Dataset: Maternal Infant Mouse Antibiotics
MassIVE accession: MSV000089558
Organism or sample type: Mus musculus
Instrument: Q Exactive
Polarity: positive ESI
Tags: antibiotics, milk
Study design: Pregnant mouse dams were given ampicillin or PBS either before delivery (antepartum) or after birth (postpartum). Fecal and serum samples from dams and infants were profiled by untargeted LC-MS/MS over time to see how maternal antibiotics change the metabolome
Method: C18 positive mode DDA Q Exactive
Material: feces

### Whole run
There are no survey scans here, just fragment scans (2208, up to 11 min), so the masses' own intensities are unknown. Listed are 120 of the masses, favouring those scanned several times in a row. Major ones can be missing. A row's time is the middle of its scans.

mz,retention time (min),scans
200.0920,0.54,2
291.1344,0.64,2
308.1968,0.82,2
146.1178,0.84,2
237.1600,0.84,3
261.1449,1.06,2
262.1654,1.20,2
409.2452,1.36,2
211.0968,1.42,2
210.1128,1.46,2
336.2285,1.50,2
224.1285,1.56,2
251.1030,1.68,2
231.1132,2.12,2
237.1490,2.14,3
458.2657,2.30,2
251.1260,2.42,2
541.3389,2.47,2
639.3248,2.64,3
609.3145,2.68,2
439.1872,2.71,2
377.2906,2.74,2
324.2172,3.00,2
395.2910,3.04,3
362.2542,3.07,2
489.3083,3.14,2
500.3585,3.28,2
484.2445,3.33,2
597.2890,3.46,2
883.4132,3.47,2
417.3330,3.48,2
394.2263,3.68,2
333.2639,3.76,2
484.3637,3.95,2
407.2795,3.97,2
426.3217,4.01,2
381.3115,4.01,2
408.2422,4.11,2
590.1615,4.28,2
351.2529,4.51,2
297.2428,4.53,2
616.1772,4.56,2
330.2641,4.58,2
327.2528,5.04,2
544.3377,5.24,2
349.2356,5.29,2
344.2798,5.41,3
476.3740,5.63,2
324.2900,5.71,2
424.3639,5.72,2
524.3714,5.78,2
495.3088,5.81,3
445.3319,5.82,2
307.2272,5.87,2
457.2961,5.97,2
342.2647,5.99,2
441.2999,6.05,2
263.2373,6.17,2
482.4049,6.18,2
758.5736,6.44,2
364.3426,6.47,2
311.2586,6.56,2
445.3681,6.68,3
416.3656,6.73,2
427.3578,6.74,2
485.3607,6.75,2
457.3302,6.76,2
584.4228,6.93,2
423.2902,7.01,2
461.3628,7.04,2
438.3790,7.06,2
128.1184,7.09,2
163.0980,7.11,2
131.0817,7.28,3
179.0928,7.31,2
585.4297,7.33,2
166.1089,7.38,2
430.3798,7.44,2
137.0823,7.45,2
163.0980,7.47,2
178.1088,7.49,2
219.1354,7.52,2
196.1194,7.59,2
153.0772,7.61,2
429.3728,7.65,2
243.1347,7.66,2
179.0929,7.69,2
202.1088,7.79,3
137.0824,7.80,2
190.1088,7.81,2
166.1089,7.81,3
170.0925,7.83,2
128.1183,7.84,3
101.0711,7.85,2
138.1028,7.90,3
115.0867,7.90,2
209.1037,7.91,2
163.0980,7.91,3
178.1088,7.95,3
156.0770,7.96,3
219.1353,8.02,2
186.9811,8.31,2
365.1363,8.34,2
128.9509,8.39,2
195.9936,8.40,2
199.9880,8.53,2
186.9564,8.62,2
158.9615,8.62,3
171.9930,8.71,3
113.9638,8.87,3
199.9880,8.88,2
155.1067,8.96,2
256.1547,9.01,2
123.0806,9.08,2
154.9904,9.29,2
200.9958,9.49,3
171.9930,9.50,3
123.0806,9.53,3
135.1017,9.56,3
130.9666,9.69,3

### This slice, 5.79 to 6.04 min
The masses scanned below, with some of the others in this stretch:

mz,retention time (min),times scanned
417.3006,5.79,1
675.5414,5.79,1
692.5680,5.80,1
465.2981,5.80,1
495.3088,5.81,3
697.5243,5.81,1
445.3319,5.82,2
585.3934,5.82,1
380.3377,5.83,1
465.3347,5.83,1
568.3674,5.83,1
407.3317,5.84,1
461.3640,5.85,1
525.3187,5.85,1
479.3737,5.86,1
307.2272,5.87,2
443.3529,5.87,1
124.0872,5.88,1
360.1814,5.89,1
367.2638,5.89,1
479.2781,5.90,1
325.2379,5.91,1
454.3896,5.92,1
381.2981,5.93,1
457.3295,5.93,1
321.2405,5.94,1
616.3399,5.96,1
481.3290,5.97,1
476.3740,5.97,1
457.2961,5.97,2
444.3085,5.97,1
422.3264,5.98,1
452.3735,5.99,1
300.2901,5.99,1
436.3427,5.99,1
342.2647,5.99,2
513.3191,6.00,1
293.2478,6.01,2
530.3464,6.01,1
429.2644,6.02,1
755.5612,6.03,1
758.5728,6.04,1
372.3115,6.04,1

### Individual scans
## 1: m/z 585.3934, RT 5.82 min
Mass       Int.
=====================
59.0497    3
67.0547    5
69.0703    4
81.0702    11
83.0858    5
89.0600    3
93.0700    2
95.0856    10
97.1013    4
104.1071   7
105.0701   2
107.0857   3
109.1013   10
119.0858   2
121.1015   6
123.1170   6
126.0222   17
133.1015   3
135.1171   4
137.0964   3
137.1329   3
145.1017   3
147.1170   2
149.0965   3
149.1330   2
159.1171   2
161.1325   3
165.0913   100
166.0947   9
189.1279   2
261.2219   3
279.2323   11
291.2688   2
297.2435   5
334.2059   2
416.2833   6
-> C31H57N2O6S+; most likely C31H53NO6S as [M+NH4]+. No structure assigned. A better scan would help confirm this. (p = 0.81).
Chance of each structure for C31H53NO6S [M+NH4]+:
- Cc1c(C)c2c(c(C)c1O)CCC(C)(CCCC(C)CCCC(C)CCCC(C)C(=O)NCCS(=O)(=O)O)O2 (in silico) (0.14)
- none of these (0.86)

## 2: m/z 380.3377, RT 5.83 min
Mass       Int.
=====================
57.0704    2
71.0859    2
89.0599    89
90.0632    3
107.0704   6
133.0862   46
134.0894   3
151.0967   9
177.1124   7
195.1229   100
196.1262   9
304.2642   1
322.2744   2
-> [M+NH4]+ of C20H42O5; a weak lead is 3,6,9,12-Tetraoxatetracosan-1-ol, CCCCCCCCCCCCOCCOCCOCCOCCO or something close to it. (p = 0.69) Likely class: Organooxygen compounds.

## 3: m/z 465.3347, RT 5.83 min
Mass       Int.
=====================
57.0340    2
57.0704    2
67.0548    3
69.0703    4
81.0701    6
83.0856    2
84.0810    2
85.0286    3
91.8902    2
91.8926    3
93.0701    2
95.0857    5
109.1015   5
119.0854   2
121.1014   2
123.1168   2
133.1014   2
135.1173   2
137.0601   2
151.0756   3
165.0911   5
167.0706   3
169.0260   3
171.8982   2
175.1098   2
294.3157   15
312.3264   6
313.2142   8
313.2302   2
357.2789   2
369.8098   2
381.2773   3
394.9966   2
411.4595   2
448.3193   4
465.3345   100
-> Low-mass fragments fit 109.1015 C8H13+, 95.0857 C7H11+, 85.0286 C4H5O2+, 81.0701 C6H9+, 69.0703 C5H9+. No formula scored well. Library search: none.

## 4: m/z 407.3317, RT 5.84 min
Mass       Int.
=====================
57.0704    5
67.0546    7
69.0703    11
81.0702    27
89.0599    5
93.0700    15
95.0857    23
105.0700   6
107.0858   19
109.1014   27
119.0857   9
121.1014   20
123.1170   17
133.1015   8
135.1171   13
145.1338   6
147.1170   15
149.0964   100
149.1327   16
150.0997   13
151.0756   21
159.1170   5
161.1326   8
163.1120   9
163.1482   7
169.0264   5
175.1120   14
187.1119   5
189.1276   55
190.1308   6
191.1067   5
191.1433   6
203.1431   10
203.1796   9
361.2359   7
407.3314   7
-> Best ion formula, uncertain: C29H43O+. Another ion of the same compound would help confirm this. (p = 0.84)

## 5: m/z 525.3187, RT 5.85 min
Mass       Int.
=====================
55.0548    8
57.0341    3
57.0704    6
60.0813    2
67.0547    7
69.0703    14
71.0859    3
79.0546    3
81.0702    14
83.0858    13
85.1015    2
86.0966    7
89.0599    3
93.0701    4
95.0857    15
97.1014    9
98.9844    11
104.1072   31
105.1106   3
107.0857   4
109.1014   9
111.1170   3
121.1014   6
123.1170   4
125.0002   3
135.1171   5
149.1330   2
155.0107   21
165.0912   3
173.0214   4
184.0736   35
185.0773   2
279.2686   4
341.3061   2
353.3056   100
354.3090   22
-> Low-mass fragments fit 104.1072 C5H14NO+, 95.0857 C7H11+, 83.0858 C6H11+, 81.0702 C6H9+, 69.0703 C5H9+. No formula scored well. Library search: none.

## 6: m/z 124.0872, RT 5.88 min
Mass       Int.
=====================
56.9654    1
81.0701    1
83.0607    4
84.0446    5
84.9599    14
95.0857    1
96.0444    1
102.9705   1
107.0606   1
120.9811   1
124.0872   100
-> Mass differences fit NH3 to 107.0606. Best ion formula, uncertain: C6H10N3+. The call may need more than this one scan.

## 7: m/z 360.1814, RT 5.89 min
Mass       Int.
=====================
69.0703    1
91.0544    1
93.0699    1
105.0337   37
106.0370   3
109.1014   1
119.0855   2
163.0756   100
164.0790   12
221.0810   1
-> [M+NH4]+ of C20H22O5; best candidate, uncertain: Di(propylene glycol) dibenzoate, CC(COCC(C)OC(=O)c1ccccc1)OC(=O)c1ccccc1. (p = 0.63). Likely class: Benzene and substituted derivatives.
Chance of each structure for C20H22O5 [M+NH4]+:
- Di(propylene glycol) dibenzoate, CC(COCC(C)OC(=O)c1ccccc1)OC(=O)c1ccccc1 (0.63)
- 2-(2-benzoyloxypropoxy)propyl benzoate, CC(COC(=O)c1ccccc1)OCC(C)OC(=O)c1ccccc1 (0.14)
- 2-(1-benzoyloxypropan-2-yloxy)propyl benzoate, CC(COC(=O)c1ccccc1)OC(C)COC(=O)c1ccccc1 (0.06)
- 3-(3-benzoyloxypropoxy)propyl benzoate, O=C(OCCCOCCCOC(=O)c1ccccc1)c1ccccc1 (0.04)
- none of these (0.13)

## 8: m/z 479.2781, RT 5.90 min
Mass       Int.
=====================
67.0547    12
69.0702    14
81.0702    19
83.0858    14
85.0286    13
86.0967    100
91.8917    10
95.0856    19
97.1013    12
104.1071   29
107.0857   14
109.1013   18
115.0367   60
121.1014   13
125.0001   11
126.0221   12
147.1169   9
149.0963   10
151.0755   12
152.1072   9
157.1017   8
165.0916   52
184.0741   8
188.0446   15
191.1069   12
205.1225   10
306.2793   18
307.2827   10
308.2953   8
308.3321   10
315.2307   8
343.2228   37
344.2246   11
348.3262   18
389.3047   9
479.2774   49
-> Low-mass fragments fit 165.0916 C10H13O2+, 104.1071 C5H14NO+, 95.0856 C7H11+, 86.0967 C5H12N+, 81.0702 C6H9+. No formula scored well. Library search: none.

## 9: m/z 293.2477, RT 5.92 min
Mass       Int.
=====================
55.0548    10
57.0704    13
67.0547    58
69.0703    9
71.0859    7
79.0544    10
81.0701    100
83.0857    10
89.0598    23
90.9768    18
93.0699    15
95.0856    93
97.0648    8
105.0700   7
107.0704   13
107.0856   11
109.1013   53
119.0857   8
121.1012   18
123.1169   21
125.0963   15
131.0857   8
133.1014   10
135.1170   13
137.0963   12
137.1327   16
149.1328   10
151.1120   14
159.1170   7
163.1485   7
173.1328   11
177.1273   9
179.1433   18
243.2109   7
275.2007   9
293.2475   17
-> A weak lead: FA 18:3 methyl ester, C19H32O2, [M+H]+. (p = 0.82)

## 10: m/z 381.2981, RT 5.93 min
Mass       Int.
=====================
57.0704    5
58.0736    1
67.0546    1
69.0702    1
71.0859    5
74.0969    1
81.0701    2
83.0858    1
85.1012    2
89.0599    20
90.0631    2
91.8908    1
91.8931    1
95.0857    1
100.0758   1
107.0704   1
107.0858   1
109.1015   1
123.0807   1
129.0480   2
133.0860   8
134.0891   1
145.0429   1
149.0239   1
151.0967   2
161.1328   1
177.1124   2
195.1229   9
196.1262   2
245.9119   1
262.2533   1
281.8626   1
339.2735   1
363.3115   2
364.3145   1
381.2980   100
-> C21H42NaO4+; most likely C21H42O4 as [M+Na]+. No structure assigned. (p = 0.78)

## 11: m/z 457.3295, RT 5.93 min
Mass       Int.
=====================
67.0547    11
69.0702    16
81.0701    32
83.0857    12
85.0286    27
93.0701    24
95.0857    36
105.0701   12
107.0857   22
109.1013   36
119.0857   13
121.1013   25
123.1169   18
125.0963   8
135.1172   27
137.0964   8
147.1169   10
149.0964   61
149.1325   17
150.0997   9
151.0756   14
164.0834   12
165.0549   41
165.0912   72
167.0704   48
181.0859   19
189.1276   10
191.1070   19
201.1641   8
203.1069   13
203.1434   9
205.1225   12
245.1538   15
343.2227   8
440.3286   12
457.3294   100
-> C27H46NaO4+; most likely C27H46O4 as [M+Na]+. No structure assigned. Another ion of the same compound would help confirm this. (p = 0.88)

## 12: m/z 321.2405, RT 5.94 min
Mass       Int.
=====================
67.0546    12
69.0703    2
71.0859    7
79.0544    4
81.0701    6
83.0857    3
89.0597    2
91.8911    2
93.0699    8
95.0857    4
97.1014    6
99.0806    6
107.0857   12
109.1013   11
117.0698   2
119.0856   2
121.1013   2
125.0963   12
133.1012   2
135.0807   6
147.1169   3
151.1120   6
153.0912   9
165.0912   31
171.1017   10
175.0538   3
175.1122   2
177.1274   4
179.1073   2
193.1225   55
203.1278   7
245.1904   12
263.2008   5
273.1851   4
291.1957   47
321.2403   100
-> Best ion formula, uncertain: C18H34NaO3+.

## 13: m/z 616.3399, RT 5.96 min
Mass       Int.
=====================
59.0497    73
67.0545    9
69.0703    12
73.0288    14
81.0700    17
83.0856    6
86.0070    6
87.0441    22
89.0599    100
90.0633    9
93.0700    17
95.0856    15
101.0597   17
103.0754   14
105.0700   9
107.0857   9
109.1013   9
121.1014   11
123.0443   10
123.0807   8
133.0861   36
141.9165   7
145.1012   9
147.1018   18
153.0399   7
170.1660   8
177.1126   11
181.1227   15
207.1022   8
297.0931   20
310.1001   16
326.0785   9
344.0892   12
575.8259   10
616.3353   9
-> Low-mass fragments fit 147.1018 C7H15O3+, 133.0861 C6H13O3+, 89.0599 C4H9O2+, 87.0441 C4H7O2+, 59.0497 C3H7O+. No formula scored well. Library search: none.

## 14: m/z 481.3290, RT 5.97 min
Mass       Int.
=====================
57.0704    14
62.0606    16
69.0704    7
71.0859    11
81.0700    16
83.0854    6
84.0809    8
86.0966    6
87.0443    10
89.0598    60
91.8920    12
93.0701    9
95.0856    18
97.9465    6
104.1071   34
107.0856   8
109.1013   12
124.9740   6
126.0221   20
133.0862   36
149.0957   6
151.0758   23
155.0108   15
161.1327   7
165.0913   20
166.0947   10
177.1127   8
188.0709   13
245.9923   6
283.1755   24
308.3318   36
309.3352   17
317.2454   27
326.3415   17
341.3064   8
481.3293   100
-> Low-mass fragments fit 165.0913 C10H13O2+, 151.0758 C9H11O2+, 133.0862 C6H13O3+, 104.1071 C5H14NO+, 89.0598 C4H9O2+. No formula scored well. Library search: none.

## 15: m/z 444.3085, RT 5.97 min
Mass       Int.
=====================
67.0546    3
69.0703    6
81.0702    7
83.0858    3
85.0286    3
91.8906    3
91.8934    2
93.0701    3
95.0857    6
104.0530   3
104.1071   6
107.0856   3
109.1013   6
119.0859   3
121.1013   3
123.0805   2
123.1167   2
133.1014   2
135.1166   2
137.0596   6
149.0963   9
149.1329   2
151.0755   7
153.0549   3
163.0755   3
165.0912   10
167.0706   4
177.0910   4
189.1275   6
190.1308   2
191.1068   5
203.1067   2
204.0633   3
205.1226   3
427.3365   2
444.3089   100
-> Low-mass fragments fit 165.0912 C10H13O2+, 151.0755 C9H11O2+, 149.0963 C10H13O+, 81.0702 C6H9+, 69.0703 C5H9+. No formula scored well. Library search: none.

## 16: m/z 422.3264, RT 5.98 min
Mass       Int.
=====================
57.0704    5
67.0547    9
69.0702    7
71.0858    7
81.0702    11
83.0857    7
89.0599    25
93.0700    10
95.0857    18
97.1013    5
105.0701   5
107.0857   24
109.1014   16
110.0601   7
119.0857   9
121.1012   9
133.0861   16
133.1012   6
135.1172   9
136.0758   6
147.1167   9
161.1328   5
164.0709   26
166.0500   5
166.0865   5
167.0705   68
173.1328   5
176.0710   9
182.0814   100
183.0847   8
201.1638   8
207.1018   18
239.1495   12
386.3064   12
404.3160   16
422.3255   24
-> Mass differences fit H2O to 404.3160, 2 H2O to 386.3064. Best ion formula, uncertain: C25H44NO4+. (p = 0.69)

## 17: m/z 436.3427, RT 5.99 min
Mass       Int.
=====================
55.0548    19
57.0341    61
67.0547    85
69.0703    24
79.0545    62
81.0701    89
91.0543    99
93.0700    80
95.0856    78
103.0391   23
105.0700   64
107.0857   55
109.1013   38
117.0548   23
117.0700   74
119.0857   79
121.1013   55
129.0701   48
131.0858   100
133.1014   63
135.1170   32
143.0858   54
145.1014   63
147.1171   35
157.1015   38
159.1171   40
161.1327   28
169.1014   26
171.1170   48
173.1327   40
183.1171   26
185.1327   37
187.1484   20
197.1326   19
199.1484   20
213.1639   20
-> Composition C26H46NO4+; not identified further. (p = 0.99)

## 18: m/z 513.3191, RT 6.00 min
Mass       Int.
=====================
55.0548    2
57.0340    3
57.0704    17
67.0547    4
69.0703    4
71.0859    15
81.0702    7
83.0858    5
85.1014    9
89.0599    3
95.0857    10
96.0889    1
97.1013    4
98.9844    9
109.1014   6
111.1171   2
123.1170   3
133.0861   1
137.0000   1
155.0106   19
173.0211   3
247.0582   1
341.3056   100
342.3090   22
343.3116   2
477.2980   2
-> Probably LPG 18:0, C24H49O9P, as [M+H]+. (p = 0.71)

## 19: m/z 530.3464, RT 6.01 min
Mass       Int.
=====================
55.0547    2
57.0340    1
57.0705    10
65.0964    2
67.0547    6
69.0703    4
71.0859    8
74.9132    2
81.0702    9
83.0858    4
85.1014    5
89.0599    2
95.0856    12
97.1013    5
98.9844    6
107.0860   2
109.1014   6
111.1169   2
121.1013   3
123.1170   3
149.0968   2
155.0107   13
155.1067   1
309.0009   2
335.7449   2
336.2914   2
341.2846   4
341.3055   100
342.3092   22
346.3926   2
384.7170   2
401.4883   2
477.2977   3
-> Elutes with scan 18, and the two masses fit one molecule, C24H49O9P, as [M+H]+ there and [M+NH4]+ here. Probably LPG 18:0, C24H49O9P, as [M+NH4]+. Another ion of the same compound would help confirm this. (p = 0.71)

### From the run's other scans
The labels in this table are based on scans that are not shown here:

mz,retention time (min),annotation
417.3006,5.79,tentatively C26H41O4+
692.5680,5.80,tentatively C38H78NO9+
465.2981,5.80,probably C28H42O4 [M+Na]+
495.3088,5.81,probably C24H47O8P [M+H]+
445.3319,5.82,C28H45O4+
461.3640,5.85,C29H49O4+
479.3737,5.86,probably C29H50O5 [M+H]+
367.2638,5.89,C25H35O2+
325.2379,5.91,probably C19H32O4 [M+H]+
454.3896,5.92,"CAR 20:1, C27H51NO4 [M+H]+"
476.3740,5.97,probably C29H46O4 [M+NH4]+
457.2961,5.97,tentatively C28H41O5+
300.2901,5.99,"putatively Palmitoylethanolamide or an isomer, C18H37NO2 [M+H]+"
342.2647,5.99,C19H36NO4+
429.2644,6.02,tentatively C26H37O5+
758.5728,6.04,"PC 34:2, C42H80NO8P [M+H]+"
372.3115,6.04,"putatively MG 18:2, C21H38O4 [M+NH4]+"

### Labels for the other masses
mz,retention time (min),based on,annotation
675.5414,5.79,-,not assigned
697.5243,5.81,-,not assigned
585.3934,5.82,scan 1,probably C31H53NO6S [M+NH4]+
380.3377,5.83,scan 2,"tentatively 3,6,9,12-Tetraoxatetracosan-1-ol or an isomer, C20H42O5 [M+NH4]+, usually a lab contaminant"
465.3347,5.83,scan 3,not assigned
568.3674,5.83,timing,probably [M+H]+ of the molecule that gives 585.3934 (C31H53NO6S)
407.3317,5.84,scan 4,tentatively C29H43O+
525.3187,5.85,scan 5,not assigned
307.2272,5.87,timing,probably [M+H-H2O]+ of the molecule that gives 325.2379 (C19H32O4)
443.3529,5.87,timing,probably [M+H-2H2O]+ of the molecule that gives 479.3737 (C29H50O5)
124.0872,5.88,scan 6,tentatively C6H10N3+
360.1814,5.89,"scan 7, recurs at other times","tentatively Di(propylene glycol) dibenzoate, C20H22O5 [M+NH4]+, usually a lab contaminant (perhaps background, or a peak's tail)"
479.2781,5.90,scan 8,not assigned
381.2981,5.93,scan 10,probably C21H42O4 [M+Na]+
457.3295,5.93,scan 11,probably C27H46O4 [M+Na]+
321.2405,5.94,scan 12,tentatively C18H34NaO3+
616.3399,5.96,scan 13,not assigned
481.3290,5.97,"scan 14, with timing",probably [M+Na]+ of the molecule that gives 476.3740 (C29H46O4)
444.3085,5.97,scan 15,not assigned
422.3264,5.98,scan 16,tentatively C25H44NO4+
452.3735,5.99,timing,probably [M+NH4]+ of the molecule that gives 457.3295 (C27H46O4)
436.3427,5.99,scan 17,C26H46NO4+
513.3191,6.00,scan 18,"likely LPG 18:0, C24H49O9P [M+H]+"
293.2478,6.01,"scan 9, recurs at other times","tentatively FA 18:3 methyl ester, C19H32O2 [M+H]+ (perhaps background, or a peak's tail)"
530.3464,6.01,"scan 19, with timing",probably [M+NH4]+ of the molecule that gives 513.3191 (likely LPG 18:0)
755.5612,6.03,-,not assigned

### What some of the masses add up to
- At 5.82 min, 2 masses probably come from one molecule, C31H53NO6S: 585.3934 [M+NH4]+ and 568.3674 [M+H]+.
- At 5.86 min, 2 masses probably come from one molecule, C29H50O5: 479.3737 [M+H]+ and 443.3529 [M+H-2H2O]+.
- At 5.91 min, 2 masses probably come from one molecule, C19H32O4: 325.2379 [M+H]+ and 307.2272 [M+H-H2O]+.
- At 5.93 min, 2 masses probably come from one molecule, C27H46O4: 457.3295 [M+Na]+ and 452.3735 [M+NH4]+.
- At 5.97 min, 2 masses probably come from one molecule, C29H46O4: 476.3740 [M+NH4]+ and 481.3290 [M+Na]+.
- At 6.00 min, 2 masses probably come from one molecule, likely LPG 18:0 (C24H49O9P): 513.3191 [M+H]+ and 530.3464 [M+NH4]+.